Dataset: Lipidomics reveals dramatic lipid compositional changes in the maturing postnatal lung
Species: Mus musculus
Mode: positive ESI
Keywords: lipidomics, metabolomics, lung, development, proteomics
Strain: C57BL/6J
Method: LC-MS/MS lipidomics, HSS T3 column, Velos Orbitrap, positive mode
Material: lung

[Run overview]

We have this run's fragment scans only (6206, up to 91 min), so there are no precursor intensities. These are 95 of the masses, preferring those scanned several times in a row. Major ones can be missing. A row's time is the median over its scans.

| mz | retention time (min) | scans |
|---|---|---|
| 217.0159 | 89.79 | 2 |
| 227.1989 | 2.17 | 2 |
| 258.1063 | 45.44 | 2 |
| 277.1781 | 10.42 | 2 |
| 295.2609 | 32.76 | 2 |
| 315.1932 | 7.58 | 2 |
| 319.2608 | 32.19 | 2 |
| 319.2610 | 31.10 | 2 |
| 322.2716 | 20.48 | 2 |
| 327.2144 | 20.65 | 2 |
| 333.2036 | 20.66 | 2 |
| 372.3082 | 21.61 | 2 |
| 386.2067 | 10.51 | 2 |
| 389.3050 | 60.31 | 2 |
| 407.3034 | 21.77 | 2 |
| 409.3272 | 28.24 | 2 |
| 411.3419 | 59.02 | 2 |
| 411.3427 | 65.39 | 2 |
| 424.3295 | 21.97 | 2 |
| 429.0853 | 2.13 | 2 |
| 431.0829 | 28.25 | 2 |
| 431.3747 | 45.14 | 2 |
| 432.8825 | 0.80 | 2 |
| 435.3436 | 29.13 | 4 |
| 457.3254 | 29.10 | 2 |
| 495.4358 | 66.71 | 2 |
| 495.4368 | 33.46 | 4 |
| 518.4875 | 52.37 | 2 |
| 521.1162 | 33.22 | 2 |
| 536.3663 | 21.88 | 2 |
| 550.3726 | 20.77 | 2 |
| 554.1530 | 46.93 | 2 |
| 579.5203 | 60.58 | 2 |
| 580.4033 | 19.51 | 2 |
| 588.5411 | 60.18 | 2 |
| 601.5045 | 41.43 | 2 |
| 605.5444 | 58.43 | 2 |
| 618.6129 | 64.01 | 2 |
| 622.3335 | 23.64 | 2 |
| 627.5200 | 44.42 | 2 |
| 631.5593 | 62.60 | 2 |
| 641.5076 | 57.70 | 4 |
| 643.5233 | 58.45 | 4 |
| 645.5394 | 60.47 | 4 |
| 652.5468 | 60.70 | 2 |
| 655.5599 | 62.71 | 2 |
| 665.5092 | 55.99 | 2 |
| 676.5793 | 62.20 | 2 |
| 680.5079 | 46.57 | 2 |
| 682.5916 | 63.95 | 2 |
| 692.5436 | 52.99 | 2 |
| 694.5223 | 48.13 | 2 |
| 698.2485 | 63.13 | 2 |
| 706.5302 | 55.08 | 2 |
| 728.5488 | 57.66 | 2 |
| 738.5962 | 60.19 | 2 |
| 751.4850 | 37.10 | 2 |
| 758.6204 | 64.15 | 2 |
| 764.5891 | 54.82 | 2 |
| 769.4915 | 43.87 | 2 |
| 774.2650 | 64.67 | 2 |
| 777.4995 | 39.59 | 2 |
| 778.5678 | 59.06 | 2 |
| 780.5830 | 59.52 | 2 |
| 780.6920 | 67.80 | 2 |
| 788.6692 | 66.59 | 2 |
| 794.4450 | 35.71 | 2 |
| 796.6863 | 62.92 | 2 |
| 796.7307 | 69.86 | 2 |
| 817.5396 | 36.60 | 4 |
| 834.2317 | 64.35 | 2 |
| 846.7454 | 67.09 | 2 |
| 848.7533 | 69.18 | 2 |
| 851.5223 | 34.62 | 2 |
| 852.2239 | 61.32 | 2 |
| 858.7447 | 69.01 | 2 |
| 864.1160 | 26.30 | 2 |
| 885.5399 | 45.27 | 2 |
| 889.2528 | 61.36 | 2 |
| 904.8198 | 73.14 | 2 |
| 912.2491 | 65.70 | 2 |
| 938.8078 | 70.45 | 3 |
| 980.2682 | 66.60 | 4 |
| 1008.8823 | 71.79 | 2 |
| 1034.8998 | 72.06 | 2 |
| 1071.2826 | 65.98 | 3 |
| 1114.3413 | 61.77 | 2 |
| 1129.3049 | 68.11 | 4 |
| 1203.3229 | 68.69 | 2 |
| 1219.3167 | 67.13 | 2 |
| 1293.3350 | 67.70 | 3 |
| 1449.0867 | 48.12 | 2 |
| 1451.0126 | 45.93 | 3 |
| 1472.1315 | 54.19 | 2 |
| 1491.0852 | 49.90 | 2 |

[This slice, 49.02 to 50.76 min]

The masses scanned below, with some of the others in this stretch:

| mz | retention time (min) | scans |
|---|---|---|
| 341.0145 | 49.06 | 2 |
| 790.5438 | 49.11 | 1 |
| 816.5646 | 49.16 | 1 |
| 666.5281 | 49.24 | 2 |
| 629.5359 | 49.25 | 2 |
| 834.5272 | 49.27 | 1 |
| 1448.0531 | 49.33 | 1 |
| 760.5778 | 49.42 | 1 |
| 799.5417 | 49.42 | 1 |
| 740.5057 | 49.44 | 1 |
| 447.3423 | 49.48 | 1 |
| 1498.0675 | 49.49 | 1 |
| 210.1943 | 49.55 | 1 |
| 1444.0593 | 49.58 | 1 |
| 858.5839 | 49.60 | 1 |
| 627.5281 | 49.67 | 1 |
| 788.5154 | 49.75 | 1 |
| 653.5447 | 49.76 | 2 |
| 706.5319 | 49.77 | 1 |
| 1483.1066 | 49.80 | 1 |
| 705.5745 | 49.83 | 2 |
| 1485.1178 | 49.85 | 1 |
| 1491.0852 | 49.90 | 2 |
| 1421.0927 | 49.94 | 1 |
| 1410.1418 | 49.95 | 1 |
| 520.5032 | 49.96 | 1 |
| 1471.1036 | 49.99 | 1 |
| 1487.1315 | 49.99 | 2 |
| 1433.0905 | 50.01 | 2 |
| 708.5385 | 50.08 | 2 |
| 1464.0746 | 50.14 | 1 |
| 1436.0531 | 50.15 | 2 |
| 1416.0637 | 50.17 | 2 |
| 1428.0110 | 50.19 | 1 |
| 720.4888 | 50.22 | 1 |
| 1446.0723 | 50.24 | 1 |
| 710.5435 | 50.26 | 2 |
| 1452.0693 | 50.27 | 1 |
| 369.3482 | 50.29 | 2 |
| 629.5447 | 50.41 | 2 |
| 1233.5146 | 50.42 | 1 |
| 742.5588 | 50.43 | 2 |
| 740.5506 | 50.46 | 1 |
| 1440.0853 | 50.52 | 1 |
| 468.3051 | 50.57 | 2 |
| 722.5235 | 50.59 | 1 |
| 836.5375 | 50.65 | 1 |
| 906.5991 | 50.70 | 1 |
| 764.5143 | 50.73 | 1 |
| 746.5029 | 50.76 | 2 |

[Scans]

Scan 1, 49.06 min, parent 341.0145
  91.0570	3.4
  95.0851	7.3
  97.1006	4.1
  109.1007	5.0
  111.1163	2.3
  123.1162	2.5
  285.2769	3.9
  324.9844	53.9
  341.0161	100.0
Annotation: Small ions: 109.1007 C8H13+, 97.1006 C7H13+, 95.0851 C7H11+.

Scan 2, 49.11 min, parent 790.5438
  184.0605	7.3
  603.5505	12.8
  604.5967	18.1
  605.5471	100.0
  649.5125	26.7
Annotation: A weak lead: PS 36:2, C42H78NO10P, [M+H]+. What was isolated is the M+2 isotope of that ion. Confidence 0.60.

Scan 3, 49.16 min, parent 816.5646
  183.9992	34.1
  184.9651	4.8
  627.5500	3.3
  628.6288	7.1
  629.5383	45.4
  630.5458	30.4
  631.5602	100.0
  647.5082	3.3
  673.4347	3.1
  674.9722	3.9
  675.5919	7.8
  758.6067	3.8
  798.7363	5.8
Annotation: [M+H]+ of PS 38:2, C44H82NO10P (rule-based lipid annotation).
Peak formulas, by exact mass:
675.5919 C43H79O5+
631.5602 C41H75O4+
183.9992 C3H7NO6P+

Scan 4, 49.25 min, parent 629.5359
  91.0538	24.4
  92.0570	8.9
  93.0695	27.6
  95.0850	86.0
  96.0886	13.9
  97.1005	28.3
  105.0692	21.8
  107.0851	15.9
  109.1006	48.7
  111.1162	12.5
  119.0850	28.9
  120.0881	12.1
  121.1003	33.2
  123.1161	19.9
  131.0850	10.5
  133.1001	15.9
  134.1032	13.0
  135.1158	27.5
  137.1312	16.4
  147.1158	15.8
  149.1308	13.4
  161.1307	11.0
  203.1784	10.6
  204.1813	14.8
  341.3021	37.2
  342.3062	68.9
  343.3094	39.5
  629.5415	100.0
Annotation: Small ions: 161.1307 C12H17+, 149.1308 C11H17+, 147.1158 C11H15+, 137.1312 C10H17+, 135.1158 C10H15+, 133.1001 C10H13+, 131.0850 C10H11+, 123.1161 C9H15+, 121.1003 C9H13+, 119.0850 C9H11+, 111.1162 C8H15+, 109.1006 C8H13+, 107.0851 C8H11+, 105.0692 C8H9+, 97.1005 C7H13+, 95.0850 C7H11+, 93.0695 C7H9+, 91.0538 C7H7+. Possible markers: 91.0538 (benzyl or tropylium).

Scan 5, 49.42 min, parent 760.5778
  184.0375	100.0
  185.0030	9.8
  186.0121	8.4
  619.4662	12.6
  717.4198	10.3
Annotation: The ion is C42H83NO8P+. Confidence 1.00. Likely class: Glycerophospholipids.
Peak formulas, by exact mass:
619.4662 C34H68O7P+
184.0375 C11H6NO2+

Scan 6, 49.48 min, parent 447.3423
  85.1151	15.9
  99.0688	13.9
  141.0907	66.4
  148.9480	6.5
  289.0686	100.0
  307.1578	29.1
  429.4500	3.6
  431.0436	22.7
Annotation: Tentative composition C28H47O4+. Much of the strong signal is not assigned to this ion.

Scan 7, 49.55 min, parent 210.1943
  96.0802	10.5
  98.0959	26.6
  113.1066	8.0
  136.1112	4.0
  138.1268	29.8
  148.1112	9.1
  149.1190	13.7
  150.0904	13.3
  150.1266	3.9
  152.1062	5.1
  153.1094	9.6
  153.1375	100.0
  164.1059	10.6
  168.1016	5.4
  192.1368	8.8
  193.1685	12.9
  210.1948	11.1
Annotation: C12H24N3+; most likely C12H23N3 as [M+H]+. No structure assigned. Confidence 0.84.
Peak formulas, by exact mass:
210.1948 precursor
193.1685 C12H21N2+
153.1375 C9H17N2+
149.1190 C10H15N+•
138.1268 C9H16N+
113.1066 C6H13N2+
98.0959 C6H12N+
96.0802 C6H10N+

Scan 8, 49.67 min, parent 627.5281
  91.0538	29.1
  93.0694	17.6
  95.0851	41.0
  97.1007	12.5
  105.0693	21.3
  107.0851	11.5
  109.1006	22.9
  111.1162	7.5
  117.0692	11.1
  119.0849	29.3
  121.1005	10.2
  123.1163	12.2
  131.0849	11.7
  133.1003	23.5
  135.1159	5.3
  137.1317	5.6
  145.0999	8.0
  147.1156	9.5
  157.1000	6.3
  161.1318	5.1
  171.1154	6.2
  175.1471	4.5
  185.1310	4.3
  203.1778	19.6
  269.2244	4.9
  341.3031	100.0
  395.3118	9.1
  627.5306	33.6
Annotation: C41H71O4+; most likely C41H72O5 as [M+H-H2O]+. No structure assigned. Confidence 0.95. Likely class: Glycerolipids.
Peak formulas, by exact mass:
627.5306 precursor
395.3118 C24H43O4+
341.3031 C21H41O3+
269.2244 C20H29+
203.1778 C15H23+
185.1310 C14H17+
175.1471 C13H19+
171.1154 C13H15+
161.1318 C12H17+
157.1000 C12H13+
147.1156 C11H15+
145.0999 C11H13+
137.1317 C10H17+
135.1159 C10H15+
133.1003 C10H13+
131.0849 C10H11+
123.1163 C9H15+
121.1005 C9H13+
119.0849 C9H11+
117.0692 C9H9+
111.1162 C8H15+
109.1006 C8H13+
107.0851 C8H11+
105.0693 C8H9+
97.1007 C7H13+
95.0851 C7H11+
93.0694 C7H9+
91.0538 C7H7+

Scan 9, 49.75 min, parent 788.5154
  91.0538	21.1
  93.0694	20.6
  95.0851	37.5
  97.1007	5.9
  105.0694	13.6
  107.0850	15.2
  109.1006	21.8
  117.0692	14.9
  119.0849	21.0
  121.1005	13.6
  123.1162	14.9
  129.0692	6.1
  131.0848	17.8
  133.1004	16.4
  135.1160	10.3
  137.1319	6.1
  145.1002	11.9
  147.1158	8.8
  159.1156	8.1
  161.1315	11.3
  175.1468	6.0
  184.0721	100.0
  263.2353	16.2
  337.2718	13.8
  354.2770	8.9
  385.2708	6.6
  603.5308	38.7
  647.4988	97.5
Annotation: The ion is C45H75NO8P+. Confidence 1.00. Likely class: Glycerophospholipids.
Peak formulas, by exact mass:
647.4988 C43H67O4+
603.5308 C39H71O4+
354.2770 C24H36NO+
337.2718 C21H37O3+
263.2353 C18H31O+
184.0721 C5H15NO4P+
175.1468 C13H19+
161.1315 C12H17+
159.1156 C12H15+
147.1158 C11H15+
145.1002 C11H13+
137.1319 C10H17+
135.1160 C10H15+
133.1004 C10H13+
131.0848 C10H11+
129.0692 C10H9+
123.1162 C9H15+
121.1005 C9H13+
119.0849 C9H11+
117.0692 C9H9+
109.1006 C8H13+
107.0850 C8H11+
105.0694 C8H9+
97.1007 C7H13+
95.0851 C7H11+
93.0694 C7H9+
91.0538 C7H7+

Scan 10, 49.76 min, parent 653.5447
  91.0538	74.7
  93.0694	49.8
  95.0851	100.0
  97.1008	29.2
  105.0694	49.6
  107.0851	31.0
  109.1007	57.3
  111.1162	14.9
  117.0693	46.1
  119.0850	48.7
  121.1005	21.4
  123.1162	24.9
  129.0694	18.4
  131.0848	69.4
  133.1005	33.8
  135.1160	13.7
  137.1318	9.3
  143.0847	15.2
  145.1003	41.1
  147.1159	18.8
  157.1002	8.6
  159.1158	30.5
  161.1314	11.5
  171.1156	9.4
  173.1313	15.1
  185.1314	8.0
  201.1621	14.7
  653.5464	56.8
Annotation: The ion is C43H73O4+. Confidence 0.98. Likely class: Glycerolipids.
Peak formulas, by exact mass:
653.5464 precursor
201.1621 C15H21+
185.1314 C14H17+
173.1313 C13H17+
171.1156 C13H15+
161.1314 C12H17+
159.1158 C12H15+
157.1002 C12H13+
147.1159 C11H15+
145.1003 C11H13+
143.0847 C11H11+
137.1318 C10H17+
135.1160 C10H15+
133.1005 C10H13+
131.0848 C10H11+
129.0694 C10H9+
123.1162 C9H15+
121.1005 C9H13+
119.0850 C9H11+
117.0693 C9H9+
111.1162 C8H15+
109.1007 C8H13+
107.0851 C8H11+
105.0694 C8H9+
97.1008 C7H13+
95.0851 C7H11+
93.0694 C7H9+
91.0538 C7H7+

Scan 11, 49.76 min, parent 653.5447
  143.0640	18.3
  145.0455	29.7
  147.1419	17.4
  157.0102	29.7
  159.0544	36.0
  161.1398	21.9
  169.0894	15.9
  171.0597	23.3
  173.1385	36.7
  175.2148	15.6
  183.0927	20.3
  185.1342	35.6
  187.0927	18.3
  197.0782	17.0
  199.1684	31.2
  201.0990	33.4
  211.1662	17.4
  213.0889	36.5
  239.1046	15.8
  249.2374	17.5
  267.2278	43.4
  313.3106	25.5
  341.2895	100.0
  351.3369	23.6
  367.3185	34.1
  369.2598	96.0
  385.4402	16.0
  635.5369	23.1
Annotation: The ion is C43H73O4+. A better scan would help confirm this. Much of the strong signal is not assigned to this ion.

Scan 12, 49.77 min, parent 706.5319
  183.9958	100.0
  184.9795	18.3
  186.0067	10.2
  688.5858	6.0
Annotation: The ion is C38H77NO8P+. A better scan would help confirm this.

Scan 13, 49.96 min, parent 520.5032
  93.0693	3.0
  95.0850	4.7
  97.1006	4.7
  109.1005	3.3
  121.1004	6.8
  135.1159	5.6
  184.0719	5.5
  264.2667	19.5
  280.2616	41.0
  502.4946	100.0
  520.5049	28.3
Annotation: The ion is C34H66NO2+. Confidence 1.00. Likely class: Sphingolipids.
Peak formulas, by exact mass:
520.5049 precursor
502.4946 C34H64NO+
280.2616 C18H34NO+
264.2667 C18H34N+
135.1159 C10H15+
121.1004 C9H13+
97.1006 C7H13+
95.0850 C7H11+

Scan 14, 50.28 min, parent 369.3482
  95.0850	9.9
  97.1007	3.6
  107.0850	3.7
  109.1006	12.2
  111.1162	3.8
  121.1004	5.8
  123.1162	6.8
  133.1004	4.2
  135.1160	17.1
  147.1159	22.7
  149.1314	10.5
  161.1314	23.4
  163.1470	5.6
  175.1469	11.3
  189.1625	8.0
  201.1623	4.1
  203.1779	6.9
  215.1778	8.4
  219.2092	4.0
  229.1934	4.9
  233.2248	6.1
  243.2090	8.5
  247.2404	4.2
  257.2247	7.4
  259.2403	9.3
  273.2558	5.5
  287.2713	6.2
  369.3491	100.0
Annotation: The ion is C27H45+. Confidence 1.00. Likely class: Steroids and steroid derivatives.
Peak formulas, by exact mass:
369.3491 precursor
287.2713 C21H35+
273.2558 C20H33+
259.2403 C19H31+
257.2247 C19H29+
247.2404 C18H31+
243.2090 C18H27+
233.2248 C17H29+
229.1934 C17H25+
219.2092 C16H27+
215.1778 C16H23+
203.1779 C15H23+
201.1623 C15H21+
189.1625 C14H21+
175.1469 C13H19+
163.1470 C12H19+
161.1314 C12H17+
149.1314 C11H17+
147.1159 C11H15+
135.1160 C10H15+
133.1004 C10H13+
123.1162 C9H15+
121.1004 C9H13+
111.1162 C8H15+
109.1006 C8H13+
107.0850 C8H11+
97.1007 C7H13+
95.0850 C7H11+

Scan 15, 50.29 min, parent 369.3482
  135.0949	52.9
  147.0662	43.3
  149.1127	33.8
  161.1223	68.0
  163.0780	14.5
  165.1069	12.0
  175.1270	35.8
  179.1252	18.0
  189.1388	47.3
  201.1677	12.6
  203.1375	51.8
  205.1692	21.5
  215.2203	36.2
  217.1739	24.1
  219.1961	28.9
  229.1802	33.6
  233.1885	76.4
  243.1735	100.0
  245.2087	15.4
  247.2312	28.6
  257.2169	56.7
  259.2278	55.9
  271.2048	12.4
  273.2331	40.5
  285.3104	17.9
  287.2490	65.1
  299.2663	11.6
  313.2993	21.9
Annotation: The ion is C27H45+. A better scan would help confirm this. Much of the strong signal is not assigned to this ion.

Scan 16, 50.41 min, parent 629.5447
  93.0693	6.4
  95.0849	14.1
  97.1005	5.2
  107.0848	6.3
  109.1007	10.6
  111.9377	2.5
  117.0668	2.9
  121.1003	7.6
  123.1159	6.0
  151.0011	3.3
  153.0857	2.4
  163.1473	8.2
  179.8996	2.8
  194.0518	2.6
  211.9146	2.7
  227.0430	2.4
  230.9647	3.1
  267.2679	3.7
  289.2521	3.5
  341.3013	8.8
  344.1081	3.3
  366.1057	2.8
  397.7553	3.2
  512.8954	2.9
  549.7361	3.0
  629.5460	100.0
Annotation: Tentative composition C41H73O4+. Confidence 0.79.
Peak formulas, by exact mass:
629.5460 precursor
341.3013 C21H41O3+
289.2521 C20H33O+
267.2679 C18H35O+
163.1473 C12H19+
123.1159 C9H15+
121.1003 C9H13+
109.1007 C8H13+
107.0848 C8H11+
97.1005 C7H13+
95.0849 C7H11+
93.0693 C7H9+

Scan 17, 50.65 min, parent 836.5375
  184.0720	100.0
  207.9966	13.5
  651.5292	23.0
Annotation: C46H79NO10P+; most likely C46H78NO10P as [M+H]+. No structure assigned. Confidence 0.87. Likely class: Glycerophospholipids.
Peak formulas, by exact mass:
184.0720 C5H15NO4P+

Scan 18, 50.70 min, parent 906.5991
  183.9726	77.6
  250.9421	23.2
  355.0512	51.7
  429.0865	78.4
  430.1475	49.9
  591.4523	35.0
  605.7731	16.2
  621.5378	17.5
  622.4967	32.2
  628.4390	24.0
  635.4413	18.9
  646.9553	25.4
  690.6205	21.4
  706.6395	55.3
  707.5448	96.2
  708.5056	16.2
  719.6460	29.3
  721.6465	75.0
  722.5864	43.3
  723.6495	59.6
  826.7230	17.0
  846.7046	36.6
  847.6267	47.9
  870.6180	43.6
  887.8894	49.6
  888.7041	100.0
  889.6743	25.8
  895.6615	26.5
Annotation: Tentative composition C47H89NO13P+.

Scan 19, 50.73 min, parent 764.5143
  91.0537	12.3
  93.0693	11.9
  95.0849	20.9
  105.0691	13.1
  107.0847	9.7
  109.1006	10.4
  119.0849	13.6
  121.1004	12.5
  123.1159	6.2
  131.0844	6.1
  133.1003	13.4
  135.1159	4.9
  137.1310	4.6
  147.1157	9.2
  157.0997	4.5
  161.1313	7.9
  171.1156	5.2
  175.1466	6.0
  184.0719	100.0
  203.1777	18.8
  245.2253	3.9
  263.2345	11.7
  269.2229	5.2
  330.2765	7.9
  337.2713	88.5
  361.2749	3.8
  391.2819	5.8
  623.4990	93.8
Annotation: The ion is C43H75NO8P+. Confidence 1.00. Likely class: Glycerophospholipids.
Peak formulas, by exact mass:
623.4990 C41H67O4+
391.2819 C24H39O4+
337.2713 C21H37O3+
330.2765 C22H36NO+
263.2345 C18H31O+
203.1777 C15H23+
184.0719 C5H15NO4P+
175.1466 C13H19+
171.1156 C13H15+
161.1313 C12H17+
157.0997 C12H13+
147.1157 C11H15+
137.1310 C10H17+
135.1159 C10H15+
133.1003 C10H13+
131.0844 C10H11+
123.1159 C9H15+
121.1004 C9H13+
119.0849 C9H11+
109.1006 C8H13+
107.0847 C8H11+
105.0691 C8H9+
95.0849 C7H11+
93.0693 C7H9+
91.0537 C7H7+

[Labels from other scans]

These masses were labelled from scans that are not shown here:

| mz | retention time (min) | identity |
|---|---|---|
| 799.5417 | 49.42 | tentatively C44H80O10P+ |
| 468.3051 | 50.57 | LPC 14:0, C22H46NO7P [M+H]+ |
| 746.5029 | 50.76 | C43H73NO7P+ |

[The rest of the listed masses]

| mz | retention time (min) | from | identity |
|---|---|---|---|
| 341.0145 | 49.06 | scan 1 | unassigned |
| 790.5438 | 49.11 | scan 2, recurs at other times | perhaps an isotope peak of C42H79NO10P+ (perhaps background, or a peak's tail) |
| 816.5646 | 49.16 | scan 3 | PS 38:2, C44H82NO10P [M+H]+ |
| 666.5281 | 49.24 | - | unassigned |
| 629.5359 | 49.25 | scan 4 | unassigned |
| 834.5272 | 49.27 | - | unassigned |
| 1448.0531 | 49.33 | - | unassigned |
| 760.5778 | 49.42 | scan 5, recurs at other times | C42H83NO8P+ (perhaps background, or a peak's tail) |
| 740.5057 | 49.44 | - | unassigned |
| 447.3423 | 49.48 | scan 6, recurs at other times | tentatively C28H47O4+ (the spectrum may be mixed) (perhaps background, or a peak's tail) |
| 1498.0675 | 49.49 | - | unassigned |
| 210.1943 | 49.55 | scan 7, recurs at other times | probably C12H23N3 [M+H]+ (perhaps background, or a peak's tail) |
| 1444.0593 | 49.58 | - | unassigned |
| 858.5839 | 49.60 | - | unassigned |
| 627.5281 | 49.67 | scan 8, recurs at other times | probably C41H72O5 [M+H-H2O]+ (perhaps background, or a peak's tail) |
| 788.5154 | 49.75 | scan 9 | C45H75NO8P+ |
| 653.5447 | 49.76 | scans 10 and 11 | C43H73O4+ |
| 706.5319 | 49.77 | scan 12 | probably C38H77NO8P+ |
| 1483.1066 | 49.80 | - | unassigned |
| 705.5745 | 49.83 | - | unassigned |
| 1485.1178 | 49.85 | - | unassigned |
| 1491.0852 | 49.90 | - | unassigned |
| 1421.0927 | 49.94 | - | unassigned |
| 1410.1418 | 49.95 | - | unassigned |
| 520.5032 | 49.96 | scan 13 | C34H66NO2+ |
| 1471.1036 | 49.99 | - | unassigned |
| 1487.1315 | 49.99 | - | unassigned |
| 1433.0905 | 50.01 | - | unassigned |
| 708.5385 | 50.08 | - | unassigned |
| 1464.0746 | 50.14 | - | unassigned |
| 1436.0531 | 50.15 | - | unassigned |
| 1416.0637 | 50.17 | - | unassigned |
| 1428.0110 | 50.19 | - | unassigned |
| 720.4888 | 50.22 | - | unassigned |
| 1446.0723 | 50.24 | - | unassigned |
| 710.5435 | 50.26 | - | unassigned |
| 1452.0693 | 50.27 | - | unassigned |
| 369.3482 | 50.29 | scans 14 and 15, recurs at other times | C27H45+ (perhaps background, or a peak's tail) |
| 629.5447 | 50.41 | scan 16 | tentatively C41H73O4+ |
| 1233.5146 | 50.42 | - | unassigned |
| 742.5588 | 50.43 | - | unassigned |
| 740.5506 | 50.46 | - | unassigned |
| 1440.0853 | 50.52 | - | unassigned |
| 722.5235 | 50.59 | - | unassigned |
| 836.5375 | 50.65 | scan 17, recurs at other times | probably C46H78NO10P [M+H]+ (perhaps background, or a peak's tail) |
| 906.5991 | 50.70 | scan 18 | tentatively C47H89NO13P+ |
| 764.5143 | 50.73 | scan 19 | C43H75NO8P+ |